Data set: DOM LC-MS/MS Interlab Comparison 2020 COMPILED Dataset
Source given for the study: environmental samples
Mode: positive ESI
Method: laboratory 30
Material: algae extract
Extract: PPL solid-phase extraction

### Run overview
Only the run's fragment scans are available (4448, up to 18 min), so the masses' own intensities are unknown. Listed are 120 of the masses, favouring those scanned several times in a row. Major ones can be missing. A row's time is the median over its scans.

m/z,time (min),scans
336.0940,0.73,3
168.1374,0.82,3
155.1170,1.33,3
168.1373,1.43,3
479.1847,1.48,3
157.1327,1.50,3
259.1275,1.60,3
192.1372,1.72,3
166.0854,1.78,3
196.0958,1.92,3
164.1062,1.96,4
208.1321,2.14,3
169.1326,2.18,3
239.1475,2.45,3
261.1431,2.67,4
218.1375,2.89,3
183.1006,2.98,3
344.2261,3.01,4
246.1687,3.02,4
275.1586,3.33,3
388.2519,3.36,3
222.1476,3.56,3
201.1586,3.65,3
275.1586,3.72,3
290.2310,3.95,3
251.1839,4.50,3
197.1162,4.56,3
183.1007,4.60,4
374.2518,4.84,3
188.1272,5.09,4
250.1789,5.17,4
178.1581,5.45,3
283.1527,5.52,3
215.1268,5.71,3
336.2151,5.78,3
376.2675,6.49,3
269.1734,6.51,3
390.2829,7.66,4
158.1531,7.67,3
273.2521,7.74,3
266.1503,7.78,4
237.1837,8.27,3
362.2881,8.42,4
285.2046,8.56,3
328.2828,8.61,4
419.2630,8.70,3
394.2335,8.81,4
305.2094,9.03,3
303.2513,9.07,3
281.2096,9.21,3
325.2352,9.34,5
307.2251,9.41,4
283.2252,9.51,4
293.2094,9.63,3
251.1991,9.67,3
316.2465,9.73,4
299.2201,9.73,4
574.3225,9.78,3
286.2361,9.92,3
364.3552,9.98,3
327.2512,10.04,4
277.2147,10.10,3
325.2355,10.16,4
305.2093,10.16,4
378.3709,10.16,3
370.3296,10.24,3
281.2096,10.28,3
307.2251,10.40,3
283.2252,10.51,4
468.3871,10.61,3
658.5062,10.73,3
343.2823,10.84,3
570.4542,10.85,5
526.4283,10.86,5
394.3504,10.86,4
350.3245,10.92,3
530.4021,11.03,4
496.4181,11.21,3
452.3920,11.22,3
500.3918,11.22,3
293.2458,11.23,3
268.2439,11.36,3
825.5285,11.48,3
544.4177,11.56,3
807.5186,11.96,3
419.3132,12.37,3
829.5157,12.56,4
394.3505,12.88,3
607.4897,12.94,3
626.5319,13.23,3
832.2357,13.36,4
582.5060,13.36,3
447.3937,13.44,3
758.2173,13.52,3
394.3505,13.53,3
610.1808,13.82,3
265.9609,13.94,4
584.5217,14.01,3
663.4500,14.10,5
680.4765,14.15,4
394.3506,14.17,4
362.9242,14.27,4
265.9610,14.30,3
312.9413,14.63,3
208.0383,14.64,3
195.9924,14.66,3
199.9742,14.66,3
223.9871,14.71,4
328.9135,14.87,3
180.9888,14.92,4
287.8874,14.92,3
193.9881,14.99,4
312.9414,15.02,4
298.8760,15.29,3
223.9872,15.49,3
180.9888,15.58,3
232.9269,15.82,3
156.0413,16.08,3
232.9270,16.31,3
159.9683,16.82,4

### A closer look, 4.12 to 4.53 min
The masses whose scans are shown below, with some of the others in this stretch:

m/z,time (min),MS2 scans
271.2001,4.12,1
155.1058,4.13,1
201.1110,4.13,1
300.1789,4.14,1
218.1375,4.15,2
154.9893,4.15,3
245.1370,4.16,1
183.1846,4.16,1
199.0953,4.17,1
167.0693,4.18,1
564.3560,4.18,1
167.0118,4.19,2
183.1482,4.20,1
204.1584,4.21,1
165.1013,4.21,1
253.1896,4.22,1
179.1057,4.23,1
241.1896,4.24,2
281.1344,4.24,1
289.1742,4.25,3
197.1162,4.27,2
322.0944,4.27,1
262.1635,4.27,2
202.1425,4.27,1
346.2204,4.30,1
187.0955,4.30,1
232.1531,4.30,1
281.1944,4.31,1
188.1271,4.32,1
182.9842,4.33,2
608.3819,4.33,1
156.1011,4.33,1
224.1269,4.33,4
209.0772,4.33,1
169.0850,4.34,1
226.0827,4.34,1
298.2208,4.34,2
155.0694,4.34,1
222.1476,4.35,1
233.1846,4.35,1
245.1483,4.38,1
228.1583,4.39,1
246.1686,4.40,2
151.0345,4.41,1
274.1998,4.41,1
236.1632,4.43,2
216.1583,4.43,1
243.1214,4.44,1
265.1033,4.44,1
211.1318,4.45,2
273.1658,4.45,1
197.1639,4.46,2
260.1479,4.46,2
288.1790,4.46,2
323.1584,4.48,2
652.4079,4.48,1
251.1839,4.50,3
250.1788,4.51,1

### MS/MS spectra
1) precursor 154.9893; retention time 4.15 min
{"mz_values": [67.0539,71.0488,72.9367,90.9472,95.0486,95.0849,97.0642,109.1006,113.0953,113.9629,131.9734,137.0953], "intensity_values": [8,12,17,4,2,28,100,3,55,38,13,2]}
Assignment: Likely iron adduct ion: FeC4H7N2O+. This scan alone may not settle the call.

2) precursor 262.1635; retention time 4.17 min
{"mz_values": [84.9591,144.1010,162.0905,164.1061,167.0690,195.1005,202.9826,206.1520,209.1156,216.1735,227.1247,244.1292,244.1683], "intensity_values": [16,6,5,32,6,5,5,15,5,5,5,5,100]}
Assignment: The ion is C12H24NO5+. This scan alone may not settle the call.

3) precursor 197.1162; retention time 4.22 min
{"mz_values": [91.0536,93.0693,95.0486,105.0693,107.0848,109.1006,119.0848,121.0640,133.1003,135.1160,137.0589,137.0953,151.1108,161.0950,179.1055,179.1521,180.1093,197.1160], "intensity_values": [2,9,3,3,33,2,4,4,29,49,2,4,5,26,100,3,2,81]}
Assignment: Loliolide, C11H16O3, [M+H]+, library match (level 2). SMILES CC1(C)CC(O)CC2(C)OC(=O)C=C12. (Organoheterocyclic compounds / Benzofurans).
Peak formulas, by exact mass:
m/z 197.1160 precursor
m/z 179.1055 C11H15O2+ loss of H2O
m/z 161.0950 C11H13O+ loss of 2 H2O
m/z 151.1108 C10H15O+ loss of CH2O2
m/z 137.0953 C9H13O+ loss of C2H4O2
m/z 137.0589 C8H9O2+ loss of C3H8O
m/z 135.1160 C10H15+ loss of CH2O3
m/z 133.1003 C10H13+ loss of CH2O2 + H2O
m/z 121.0640 C8H9O+ loss of C3H8O2
m/z 119.0848 C9H11+ loss of C2H6O3
m/z 109.1006 C8H13+ loss of C3H4O3
m/z 107.0848 C8H11+ loss of C3H6O3
m/z 105.0693 C8H9+ loss of C3H8O3
m/z 95.0486 C6H7O+ loss of C5H10O2
m/z 93.0693 C7H9+ loss of C4H8O3
m/z 91.0536 C7H7+ loss of C4H10O3

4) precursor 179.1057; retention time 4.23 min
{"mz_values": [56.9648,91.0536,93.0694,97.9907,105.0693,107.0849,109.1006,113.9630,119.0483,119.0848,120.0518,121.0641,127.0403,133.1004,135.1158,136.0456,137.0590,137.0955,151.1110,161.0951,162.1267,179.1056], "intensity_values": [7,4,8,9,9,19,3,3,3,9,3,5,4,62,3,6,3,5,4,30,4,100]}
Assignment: Comes out with scan 3, and the two masses fit one molecule, C11H16O3, as [M+H]+ there and [M+H-H2O]+ here. The ion is then C11H15O2+.
Chance of each structure:
Loliolide, CC1(C)CC(O)CC2(C)OC(=O)C=C12 as [M+H-H2O]+: 0.19
4a,7-dimethyl-6,8a-dihydro-5H-chromen-2-one, CC1=CC2OC(=O)C=CC2(C)CC1 as [M+H]+: 0.04
none of these: 0.77
Peak formulas, by exact mass:
m/z 179.1056 precursor
m/z 161.0951 C11H13O+ loss of H2O
m/z 151.1110 C10H15O+ loss of CO
m/z 137.0955 C9H13O+ loss of C2H2O
m/z 137.0590 C8H9O2+ loss of C3H6
m/z 135.1158 C10H15+ loss of CO2
m/z 133.1004 C10H13+ loss of CH2O2
m/z 121.0641 C8H9O+ loss of C3H6O
m/z 119.0848 C9H11+ loss of C2H4O2
m/z 119.0483 C8H7O+ loss of C3H8O
m/z 109.1006 C8H13+ loss of C3H2O2
m/z 107.0849 C8H11+ loss of C3H4O2
m/z 105.0693 C8H9+ loss of C3H6O2
m/z 93.0694 C7H9+ loss of C4H6O2
m/z 91.0536 C7H7+ loss of C4H8O2

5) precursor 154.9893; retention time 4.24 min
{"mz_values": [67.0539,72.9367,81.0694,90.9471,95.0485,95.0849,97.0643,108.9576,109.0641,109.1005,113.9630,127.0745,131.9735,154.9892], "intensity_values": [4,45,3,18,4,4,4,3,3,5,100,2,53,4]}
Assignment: Reads as inorganic or metal-containing ion.

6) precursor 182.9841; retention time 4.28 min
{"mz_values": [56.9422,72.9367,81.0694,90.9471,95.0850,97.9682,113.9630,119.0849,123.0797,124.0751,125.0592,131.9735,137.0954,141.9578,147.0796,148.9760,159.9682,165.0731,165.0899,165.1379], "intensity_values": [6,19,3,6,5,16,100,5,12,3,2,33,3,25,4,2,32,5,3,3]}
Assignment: Likely iron adduct ion: FeC5H7N2O2+.

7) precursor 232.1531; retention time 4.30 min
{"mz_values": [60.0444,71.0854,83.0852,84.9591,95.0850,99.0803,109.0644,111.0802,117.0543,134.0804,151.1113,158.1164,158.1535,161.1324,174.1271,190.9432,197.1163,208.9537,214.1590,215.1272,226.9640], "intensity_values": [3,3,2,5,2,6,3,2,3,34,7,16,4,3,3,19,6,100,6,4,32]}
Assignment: Ion formula probably C11H22NO4+.

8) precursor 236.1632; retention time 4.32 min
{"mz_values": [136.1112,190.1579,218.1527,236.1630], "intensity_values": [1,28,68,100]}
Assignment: C14H22NO2+; most likely C14H21NO2 as [M+H]+. No structure assigned.
Peak formulas, by exact mass:
m/z 236.1630 precursor
m/z 218.1527 C14H20NO+ loss of H2O
m/z 190.1579 C13H20N+ loss of CH2O2

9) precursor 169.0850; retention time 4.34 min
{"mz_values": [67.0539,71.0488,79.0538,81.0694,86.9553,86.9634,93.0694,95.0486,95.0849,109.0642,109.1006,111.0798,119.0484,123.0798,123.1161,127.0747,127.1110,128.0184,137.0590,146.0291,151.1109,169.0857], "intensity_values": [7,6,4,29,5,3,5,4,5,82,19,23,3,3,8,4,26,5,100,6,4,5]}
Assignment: The ion is C9H13O3+.
Peak formulas, by exact mass:
m/z 169.0857 precursor
m/z 137.0590 C8H9O2+ loss of CH4O
m/z 111.0798 C7H11O+ loss of C2H2O2
m/z 109.0642 C7H9O+ loss of C2H4O2
m/z 95.0849 C7H11+ loss of C2H2O3
m/z 93.0694 C7H9+ loss of C2H4O3
m/z 81.0694 C6H9+ loss of C3H4O3
m/z 71.0488 C4H7O+ loss of C5H6O2
m/z 67.0539 C5H7+ loss of C4H6O3

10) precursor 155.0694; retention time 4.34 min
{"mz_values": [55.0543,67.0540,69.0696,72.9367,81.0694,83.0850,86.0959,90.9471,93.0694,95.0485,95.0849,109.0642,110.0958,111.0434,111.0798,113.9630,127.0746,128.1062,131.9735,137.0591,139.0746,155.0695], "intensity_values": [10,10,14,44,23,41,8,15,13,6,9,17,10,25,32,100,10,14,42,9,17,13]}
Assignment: The ion is C8H11O3+. Much of the strong signal is not assigned to this ion.

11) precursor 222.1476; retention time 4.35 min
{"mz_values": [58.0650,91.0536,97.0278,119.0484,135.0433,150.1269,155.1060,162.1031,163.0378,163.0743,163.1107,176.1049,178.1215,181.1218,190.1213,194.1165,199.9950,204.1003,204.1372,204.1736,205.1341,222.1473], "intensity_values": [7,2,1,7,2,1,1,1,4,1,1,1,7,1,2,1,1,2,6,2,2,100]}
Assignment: The ion is C13H20NO2+.
Peak formulas, by exact mass:
m/z 222.1473 precursor
m/z 204.1372 C13H18NO+ loss of H2O
m/z 194.1165 C11H16NO2+ loss of C2H4
m/z 190.1213 C12H16NO+ loss of CH4O
m/z 181.1218 C11H17O2+ loss of C2H3N
m/z 178.1215 C11H16NO+ loss of C2H4O
m/z 163.1107 C11H15O+ loss of C2H5NO
m/z 163.0743 C10H11O2+ loss of C3H9N
m/z 162.1031 C11H14O+•
m/z 155.1060 C9H15O2+ loss of C4H5N
m/z 150.1269 C10H16N+ loss of C3H4O2
m/z 135.0433 C8H7O2+ loss of C5H13N
m/z 119.0484 C8H7O+ loss of C5H13NO
m/z 97.0278 C5H5O2+ loss of C8H15N
m/z 91.0536 C7H7+ loss of C6H13NO2
m/z 58.0650 C3H8N+ loss of C10H12O2

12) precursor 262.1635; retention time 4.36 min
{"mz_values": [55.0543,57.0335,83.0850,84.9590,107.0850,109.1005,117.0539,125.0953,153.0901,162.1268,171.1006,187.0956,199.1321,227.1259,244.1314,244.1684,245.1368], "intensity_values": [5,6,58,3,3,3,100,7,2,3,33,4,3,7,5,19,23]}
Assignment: C12H24NO5+; most likely C12H20O5 as [M+NH4]+. No structure assigned.
Peak formulas, by exact mass:
m/z 245.1368 C12H21O5+ loss of NH3
m/z 227.1259 C12H19O4+ loss of H2O + NH3
m/z 171.1006 C9H15O3+ loss of C3H9NO2
m/z 125.0953 C8H13O+ loss of C4H11NO4
m/z 117.0539 C5H9O3+ loss of C7H15NO2
m/z 83.0850 C6H11+ loss of C6H13NO5
m/z 57.0335 C3H5O+
m/z 55.0543 C4H7+

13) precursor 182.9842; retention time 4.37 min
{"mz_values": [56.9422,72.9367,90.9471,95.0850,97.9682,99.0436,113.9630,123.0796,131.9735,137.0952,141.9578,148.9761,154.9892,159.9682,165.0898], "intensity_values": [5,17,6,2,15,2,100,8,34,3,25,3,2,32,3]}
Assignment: Reads as inorganic or metal-containing ion.

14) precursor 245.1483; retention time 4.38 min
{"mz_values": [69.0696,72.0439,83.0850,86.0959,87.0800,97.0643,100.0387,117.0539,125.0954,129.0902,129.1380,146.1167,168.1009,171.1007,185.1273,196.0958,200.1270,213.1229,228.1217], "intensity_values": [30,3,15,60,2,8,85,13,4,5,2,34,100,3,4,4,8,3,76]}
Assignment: The ion is C11H21N2O4+.
Peak formulas, by exact mass:
m/z 228.1217 C11H18NO4+ loss of NH3
m/z 200.1270 C10H18NO3+ loss of CH3NO
m/z 185.1273 C9H17N2O2+ loss of C2H4O2
m/z 168.1009 C9H14NO2+ loss of C2H7NO2
m/z 146.1167 C7H16NO2+ loss of C4H5NO2
m/z 129.0902 C7H13O2+ loss of C4H8N2O2
m/z 117.0539 C5H9O3+ loss of C6H12N2O
m/z 100.0387 C4H6NO2+ loss of C7H15NO2
m/z 97.0643 C6H9O+ loss of C5H12N2O3
m/z 86.0959 C5H12N+ loss of C6H9NO4
m/z 83.0850 C6H11+ loss of C5H10N2O4
m/z 69.0696 C5H9+ loss of C6H12N2O4

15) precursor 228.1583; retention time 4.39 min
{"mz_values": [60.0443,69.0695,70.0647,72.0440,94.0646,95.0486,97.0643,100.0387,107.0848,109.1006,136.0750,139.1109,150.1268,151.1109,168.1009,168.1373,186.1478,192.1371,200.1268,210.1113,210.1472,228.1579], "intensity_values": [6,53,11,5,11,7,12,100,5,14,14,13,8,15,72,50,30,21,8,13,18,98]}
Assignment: The ion is C12H22NO3+.
Peak formulas, by exact mass:
m/z 228.1579 precursor
m/z 210.1472 C12H20NO2+ loss of H2O
m/z 200.1268 C10H18NO3+ loss of C2H4
m/z 192.1371 C12H18NO+ loss of 2 H2O
m/z 186.1478 C10H20NO2+ loss of C2H2O
m/z 168.1373 C10H18NO+ loss of C2H4O2
m/z 168.1009 C9H14NO2+ loss of C3H8O
m/z 151.1109 C10H15O+ loss of C2H7NO2
m/z 150.1268 C10H16N+ loss of C2H6O3
m/z 139.1109 C9H15O+ loss of C3H7NO2
m/z 109.1006 C8H13+ loss of C4H9NO3
m/z 107.0848 C8H11+ loss of C4H11NO3
m/z 100.0387 C4H6NO2+ loss of C8H16O
m/z 97.0643 C6H9O+ loss of C6H13NO2
m/z 95.0486 C6H7O+ loss of C6H15NO2
m/z 94.0646 C6H8N+ loss of C6H14O3
m/z 72.0440 C3H6NO+ loss of C9H16O2
m/z 70.0647 C4H8N+ loss of C8H14O3
m/z 69.0695 C5H9+ loss of C7H13NO3
m/z 60.0443 C2H6NO+ loss of C10H16O2

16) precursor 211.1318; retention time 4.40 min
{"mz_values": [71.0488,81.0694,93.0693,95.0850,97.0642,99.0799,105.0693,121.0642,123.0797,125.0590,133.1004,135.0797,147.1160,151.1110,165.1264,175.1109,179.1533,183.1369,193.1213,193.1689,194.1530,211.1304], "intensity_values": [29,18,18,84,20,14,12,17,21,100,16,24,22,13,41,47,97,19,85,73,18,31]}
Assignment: The ion is C12H19O3+.
Peak formulas, by exact mass:
m/z 211.1304 precursor
m/z 193.1213 C12H17O2+ loss of H2O
m/z 183.1369 C11H19O2+ loss of CO
m/z 175.1109 C12H15O+ loss of 2 H2O
m/z 165.1264 C11H17O+ loss of CH2O2
m/z 151.1110 C10H15O+ loss of C2H4O2
m/z 147.1160 C11H15+ loss of CH2O2 + H2O
m/z 135.0797 C9H11O+ loss of C3H8O2
m/z 133.1004 C10H13+ loss of C2H6O3
m/z 125.0590 C7H9O2+ loss of C5H10O
m/z 123.0797 C8H11O+ loss of C4H8O2
m/z 121.0642 C8H9O+ loss of C4H10O2
m/z 105.0693 C8H9+ loss of C4H10O3
m/z 99.0799 C6H11O+ loss of C6H8O2
m/z 97.0642 C6H9O+ loss of C6H10O2
m/z 95.0850 C7H11+ loss of C5H8O3
m/z 93.0693 C7H9+ loss of C5H10O3
m/z 81.0694 C6H9+ loss of C6H10O3
m/z 71.0488 C4H7O+ loss of C8H12O2

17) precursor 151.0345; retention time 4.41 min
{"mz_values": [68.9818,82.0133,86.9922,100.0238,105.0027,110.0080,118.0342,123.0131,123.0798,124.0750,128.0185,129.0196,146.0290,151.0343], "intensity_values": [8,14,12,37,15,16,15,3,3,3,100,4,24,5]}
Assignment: Likely magnesium adduct ion: MgC5H7N2O2+.

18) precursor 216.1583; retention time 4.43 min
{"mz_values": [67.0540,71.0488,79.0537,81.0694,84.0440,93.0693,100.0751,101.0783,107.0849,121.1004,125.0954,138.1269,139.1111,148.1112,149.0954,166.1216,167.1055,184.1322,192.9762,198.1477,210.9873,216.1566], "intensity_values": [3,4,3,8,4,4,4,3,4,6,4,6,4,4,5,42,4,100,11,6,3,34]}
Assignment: C11H22NO3+; most likely C11H21NO3 as [M+H]+. No structure assigned.
Peak formulas, by exact mass:
m/z 216.1566 precursor
m/z 198.1477 C11H20NO2+ loss of H2O
m/z 184.1322 C10H18NO2+ loss of CH4O
m/z 167.1055 C10H15O2+
m/z 166.1216 C10H16NO+
m/z 149.0954 C10H13O+
m/z 139.1111 C9H15O+ loss of C2H7NO2
m/z 138.1269 C9H16N+ loss of C2H6O3
m/z 121.1004 C9H13+
m/z 93.0693 C7H9+
m/z 81.0694 C6H9+ loss of C5H13NO3
m/z 71.0488 C4H7O+ loss of C7H15NO2

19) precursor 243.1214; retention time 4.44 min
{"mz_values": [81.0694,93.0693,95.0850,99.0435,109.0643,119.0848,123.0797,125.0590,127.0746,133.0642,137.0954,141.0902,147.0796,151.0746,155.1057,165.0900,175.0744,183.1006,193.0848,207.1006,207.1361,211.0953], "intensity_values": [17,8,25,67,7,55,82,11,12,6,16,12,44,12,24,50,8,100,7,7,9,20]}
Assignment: C12H19O5+; most likely C12H18O5 as [M+H]+. No structure assigned.
Peak formulas, by exact mass:
m/z 211.0953 C11H15O4+ loss of CH4O
m/z 207.1006 C12H15O3+ loss of 2 H2O
m/z 193.0848 C11H13O3+
m/z 183.1006 C10H15O3+ loss of C2H4O2
m/z 175.0744 C11H11O2+
m/z 165.0900 C10H13O2+ loss of C2H6O3
m/z 155.1057 C9H15O2+ loss of C3H4O3
m/z 151.0746 C9H11O2+ loss of C3H8O3
m/z 147.0796 C10H11O+
m/z 141.0902 C8H13O2+ loss of C4H6O3
m/z 137.0954 C9H13O+ loss of C3H6O4
m/z 133.0642 C9H9O+
m/z 127.0746 C7H11O2+ loss of C5H8O3
m/z 125.0590 C7H9O2+ loss of C5H10O3
m/z 123.0797 C8H11O+ loss of C4H8O4
m/z 119.0848 C9H11+ loss of C3H8O5
m/z 109.0643 C7H9O+ loss of C5H10O4
m/z 99.0435 C5H7O2+ loss of C7H12O3
m/z 95.0850 C7H11+ loss of C5H8O5
m/z 93.0693 C7H9+ loss of C5H10O5
m/z 81.0694 C6H9+ loss of C6H10O5

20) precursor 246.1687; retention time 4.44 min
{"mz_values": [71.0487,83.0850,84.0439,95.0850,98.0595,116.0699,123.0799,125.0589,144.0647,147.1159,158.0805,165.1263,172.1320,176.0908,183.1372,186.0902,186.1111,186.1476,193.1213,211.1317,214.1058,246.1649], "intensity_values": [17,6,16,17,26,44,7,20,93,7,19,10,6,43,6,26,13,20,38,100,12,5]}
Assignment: The ion is C12H24NO4+.
Peak formulas, by exact mass:
m/z 211.1317 C12H19O3+ loss of H2O + NH3
m/z 193.1213 C12H17O2+ loss of 2 H2O + NH3
m/z 186.1476 C10H20NO2+ loss of C2H4O2
m/z 186.1111 C9H16NO3+ loss of C3H8O
m/z 183.1372 C11H19O2+ loss of CH5NO2
m/z 176.0908 C7H14NO4+ loss of C5H10
m/z 172.1320 C9H18NO2+ loss of C3H6O2
m/z 165.1263 C11H17O+
m/z 158.0805 C7H12NO3+ loss of C5H12O
m/z 147.1159 C11H15+
m/z 125.0589 C7H9O2+
m/z 123.0799 C8H11O+
m/z 95.0850 C7H11+ loss of C5H13NO4
m/z 83.0850 C6H11+ loss of C6H13NO4
m/z 71.0487 C4H7O+ loss of C8H17NO3

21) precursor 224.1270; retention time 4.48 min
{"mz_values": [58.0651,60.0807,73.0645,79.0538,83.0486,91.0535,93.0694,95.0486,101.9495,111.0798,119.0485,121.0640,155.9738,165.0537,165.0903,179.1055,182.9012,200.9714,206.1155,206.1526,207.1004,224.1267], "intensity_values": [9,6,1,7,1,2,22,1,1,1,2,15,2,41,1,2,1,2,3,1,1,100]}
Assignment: The ion is C12H18NO3+.
Peak formulas, by exact mass:
m/z 224.1267 precursor
m/z 206.1155 C12H16NO2+ loss of H2O
m/z 179.1055 C11H15O2+ loss of CH3NO
m/z 165.0537 C9H9O3+ loss of C3H9N
m/z 121.0640 C8H9O+ loss of C4H9NO2
m/z 119.0485 C8H7O+ loss of C4H11NO2
m/z 93.0694 C7H9+ loss of C5H9NO3
m/z 91.0535 C7H7+ loss of C5H11NO3
m/z 79.0538 C6H7+ loss of C6H11NO3
m/z 60.0807 C3H10N+ loss of C9H8O3
m/z 58.0651 C3H8N+ loss of C9H10O3

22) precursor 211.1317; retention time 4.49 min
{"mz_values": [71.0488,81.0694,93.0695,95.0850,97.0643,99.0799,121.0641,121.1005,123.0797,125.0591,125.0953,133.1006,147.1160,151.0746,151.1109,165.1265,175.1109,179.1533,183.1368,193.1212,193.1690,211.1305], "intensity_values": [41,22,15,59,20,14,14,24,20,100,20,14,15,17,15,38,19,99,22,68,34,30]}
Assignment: The ion is C12H19O3+.
Chance of each structure for C12H18O3 [M+H]+:
Pestatheranone A, CCCC(=O)CCCC1=C(C)C(=O)OC1: 0.15
none of these: 0.85
Peak formulas, by exact mass:
m/z 211.1305 precursor
m/z 193.1212 C12H17O2+ loss of H2O
m/z 183.1368 C11H19O2+ loss of CO
m/z 175.1109 C12H15O+ loss of 2 H2O
m/z 165.1265 C11H17O+ loss of CH2O2
m/z 151.1109 C10H15O+ loss of C2H4O2
m/z 151.0746 C9H11O2+ loss of C3H8O
m/z 147.1160 C11H15+ loss of CH2O2 + H2O
m/z 133.1006 C10H13+ loss of C2H6O3
m/z 125.0953 C8H13O+ loss of C4H6O2
m/z 125.0591 C7H9O2+ loss of C5H10O
m/z 123.0797 C8H11O+ loss of C4H8O2
m/z 121.1005 C9H13+ loss of C3H6O3
m/z 121.0641 C8H9O+ loss of C4H10O2
m/z 99.0799 C6H11O+ loss of C6H8O2
m/z 97.0643 C6H9O+ loss of C6H10O2
m/z 95.0850 C7H11+ loss of C5H8O3
m/z 93.0695 C7H9+ loss of C5H10O3
m/z 81.0694 C6H9+ loss of C6H10O3
m/z 71.0488 C4H7O+ loss of C8H12O2

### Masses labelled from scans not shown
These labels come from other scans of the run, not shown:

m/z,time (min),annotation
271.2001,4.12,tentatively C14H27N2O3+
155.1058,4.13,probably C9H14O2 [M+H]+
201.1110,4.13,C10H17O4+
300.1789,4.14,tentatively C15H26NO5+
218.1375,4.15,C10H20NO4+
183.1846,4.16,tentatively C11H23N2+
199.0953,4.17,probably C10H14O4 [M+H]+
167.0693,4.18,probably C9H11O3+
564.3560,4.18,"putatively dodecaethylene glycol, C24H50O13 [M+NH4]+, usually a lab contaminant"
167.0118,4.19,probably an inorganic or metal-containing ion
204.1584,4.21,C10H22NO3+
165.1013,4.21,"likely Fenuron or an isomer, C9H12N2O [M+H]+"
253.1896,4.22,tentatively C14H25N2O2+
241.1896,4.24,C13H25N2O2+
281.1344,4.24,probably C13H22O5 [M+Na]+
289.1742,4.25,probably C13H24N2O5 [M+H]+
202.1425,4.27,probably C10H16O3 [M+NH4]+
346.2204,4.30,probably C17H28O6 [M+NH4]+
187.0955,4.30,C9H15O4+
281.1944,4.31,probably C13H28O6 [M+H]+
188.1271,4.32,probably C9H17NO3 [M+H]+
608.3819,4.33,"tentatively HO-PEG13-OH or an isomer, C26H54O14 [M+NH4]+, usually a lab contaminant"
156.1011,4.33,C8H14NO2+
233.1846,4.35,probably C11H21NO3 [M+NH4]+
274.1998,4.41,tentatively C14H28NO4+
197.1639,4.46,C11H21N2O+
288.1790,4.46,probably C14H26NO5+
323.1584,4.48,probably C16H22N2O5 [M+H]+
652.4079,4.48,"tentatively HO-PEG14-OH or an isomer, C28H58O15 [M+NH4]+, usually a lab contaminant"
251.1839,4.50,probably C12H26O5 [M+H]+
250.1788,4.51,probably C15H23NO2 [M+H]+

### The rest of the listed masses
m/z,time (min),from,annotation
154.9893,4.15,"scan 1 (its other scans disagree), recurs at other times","probably an iron adduct ion (perhaps background, or a peak's tail)"
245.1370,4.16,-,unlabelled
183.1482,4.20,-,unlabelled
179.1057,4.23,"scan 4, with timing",probably [M+H-H2O]+ of the molecule that gives 197.1162 (putatively Loliolide)
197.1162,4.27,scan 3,"putatively Loliolide, C11H16O3 [M+H]+"
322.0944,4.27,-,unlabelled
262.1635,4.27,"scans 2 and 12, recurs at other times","probably C12H20O5 [M+NH4]+ (perhaps background, or a peak's tail)"
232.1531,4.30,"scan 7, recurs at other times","tentatively C11H22NO4+ (perhaps background, or a peak's tail)"
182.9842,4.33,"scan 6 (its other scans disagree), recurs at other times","probably an iron adduct ion (perhaps background, or a peak's tail)"
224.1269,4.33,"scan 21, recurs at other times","C12H18NO3+ (perhaps background, or a peak's tail)"
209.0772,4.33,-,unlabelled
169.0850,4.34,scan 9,C9H13O3+
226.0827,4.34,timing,probably [M+K]+ of the molecule that gives 188.1271 (C9H17NO3)
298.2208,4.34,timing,probably [M+NH4]+ of the molecule that gives 281.1944 (C13H28O6)
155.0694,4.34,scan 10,probably C8H11O3+ (the spectrum may be mixed)
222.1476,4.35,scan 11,C13H20NO2+
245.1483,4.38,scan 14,C11H21N2O4+
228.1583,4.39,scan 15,C12H22NO3+
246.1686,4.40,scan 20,C12H24NO4+
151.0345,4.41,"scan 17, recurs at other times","probably a magnesium adduct ion (perhaps background, or a peak's tail)"
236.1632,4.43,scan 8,probably C14H21NO2 [M+H]+
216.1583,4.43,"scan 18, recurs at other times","probably C11H21NO3 [M+H]+ (perhaps background, or a peak's tail)"
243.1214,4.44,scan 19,probably C12H18O5 [M+H]+
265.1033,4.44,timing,probably [M+Na]+ of the molecule that gives 243.1214 (C12H18O5)
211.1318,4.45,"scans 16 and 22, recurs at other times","C12H19O3+ (perhaps background, or a peak's tail)"
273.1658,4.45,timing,probably [M+Na]+ of the molecule that gives 251.1839 (C12H26O5)
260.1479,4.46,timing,probably [M+NH4]+ of the molecule that gives 243.1214 (C12H18O5)

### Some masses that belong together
- At 4.27 min, 2 masses probably come from one molecule, putatively Loliolide (C11H16O3): 197.1162 [M+H]+ and 179.1057 [M+H-H2O]+.
- At 4.31 min, 2 masses probably come from one molecule, C13H28O6: 281.1944 [M+H]+ and 298.2208 [M+NH4]+.
- At 4.32 min, 2 masses probably come from one molecule, C9H17NO3: 188.1271 [M+H]+ and 226.0827 [M+K]+.
- At 4.44 min, 3 masses probably come from one molecule, C12H18O5: 243.1214 [M+H]+, 265.1033 [M+Na]+ and 260.1479 [M+NH4]+.
- At 4.50 min, 2 masses probably come from one molecule, C12H26O5: 251.1839 [M+H]+ and 273.1658 [M+Na]+.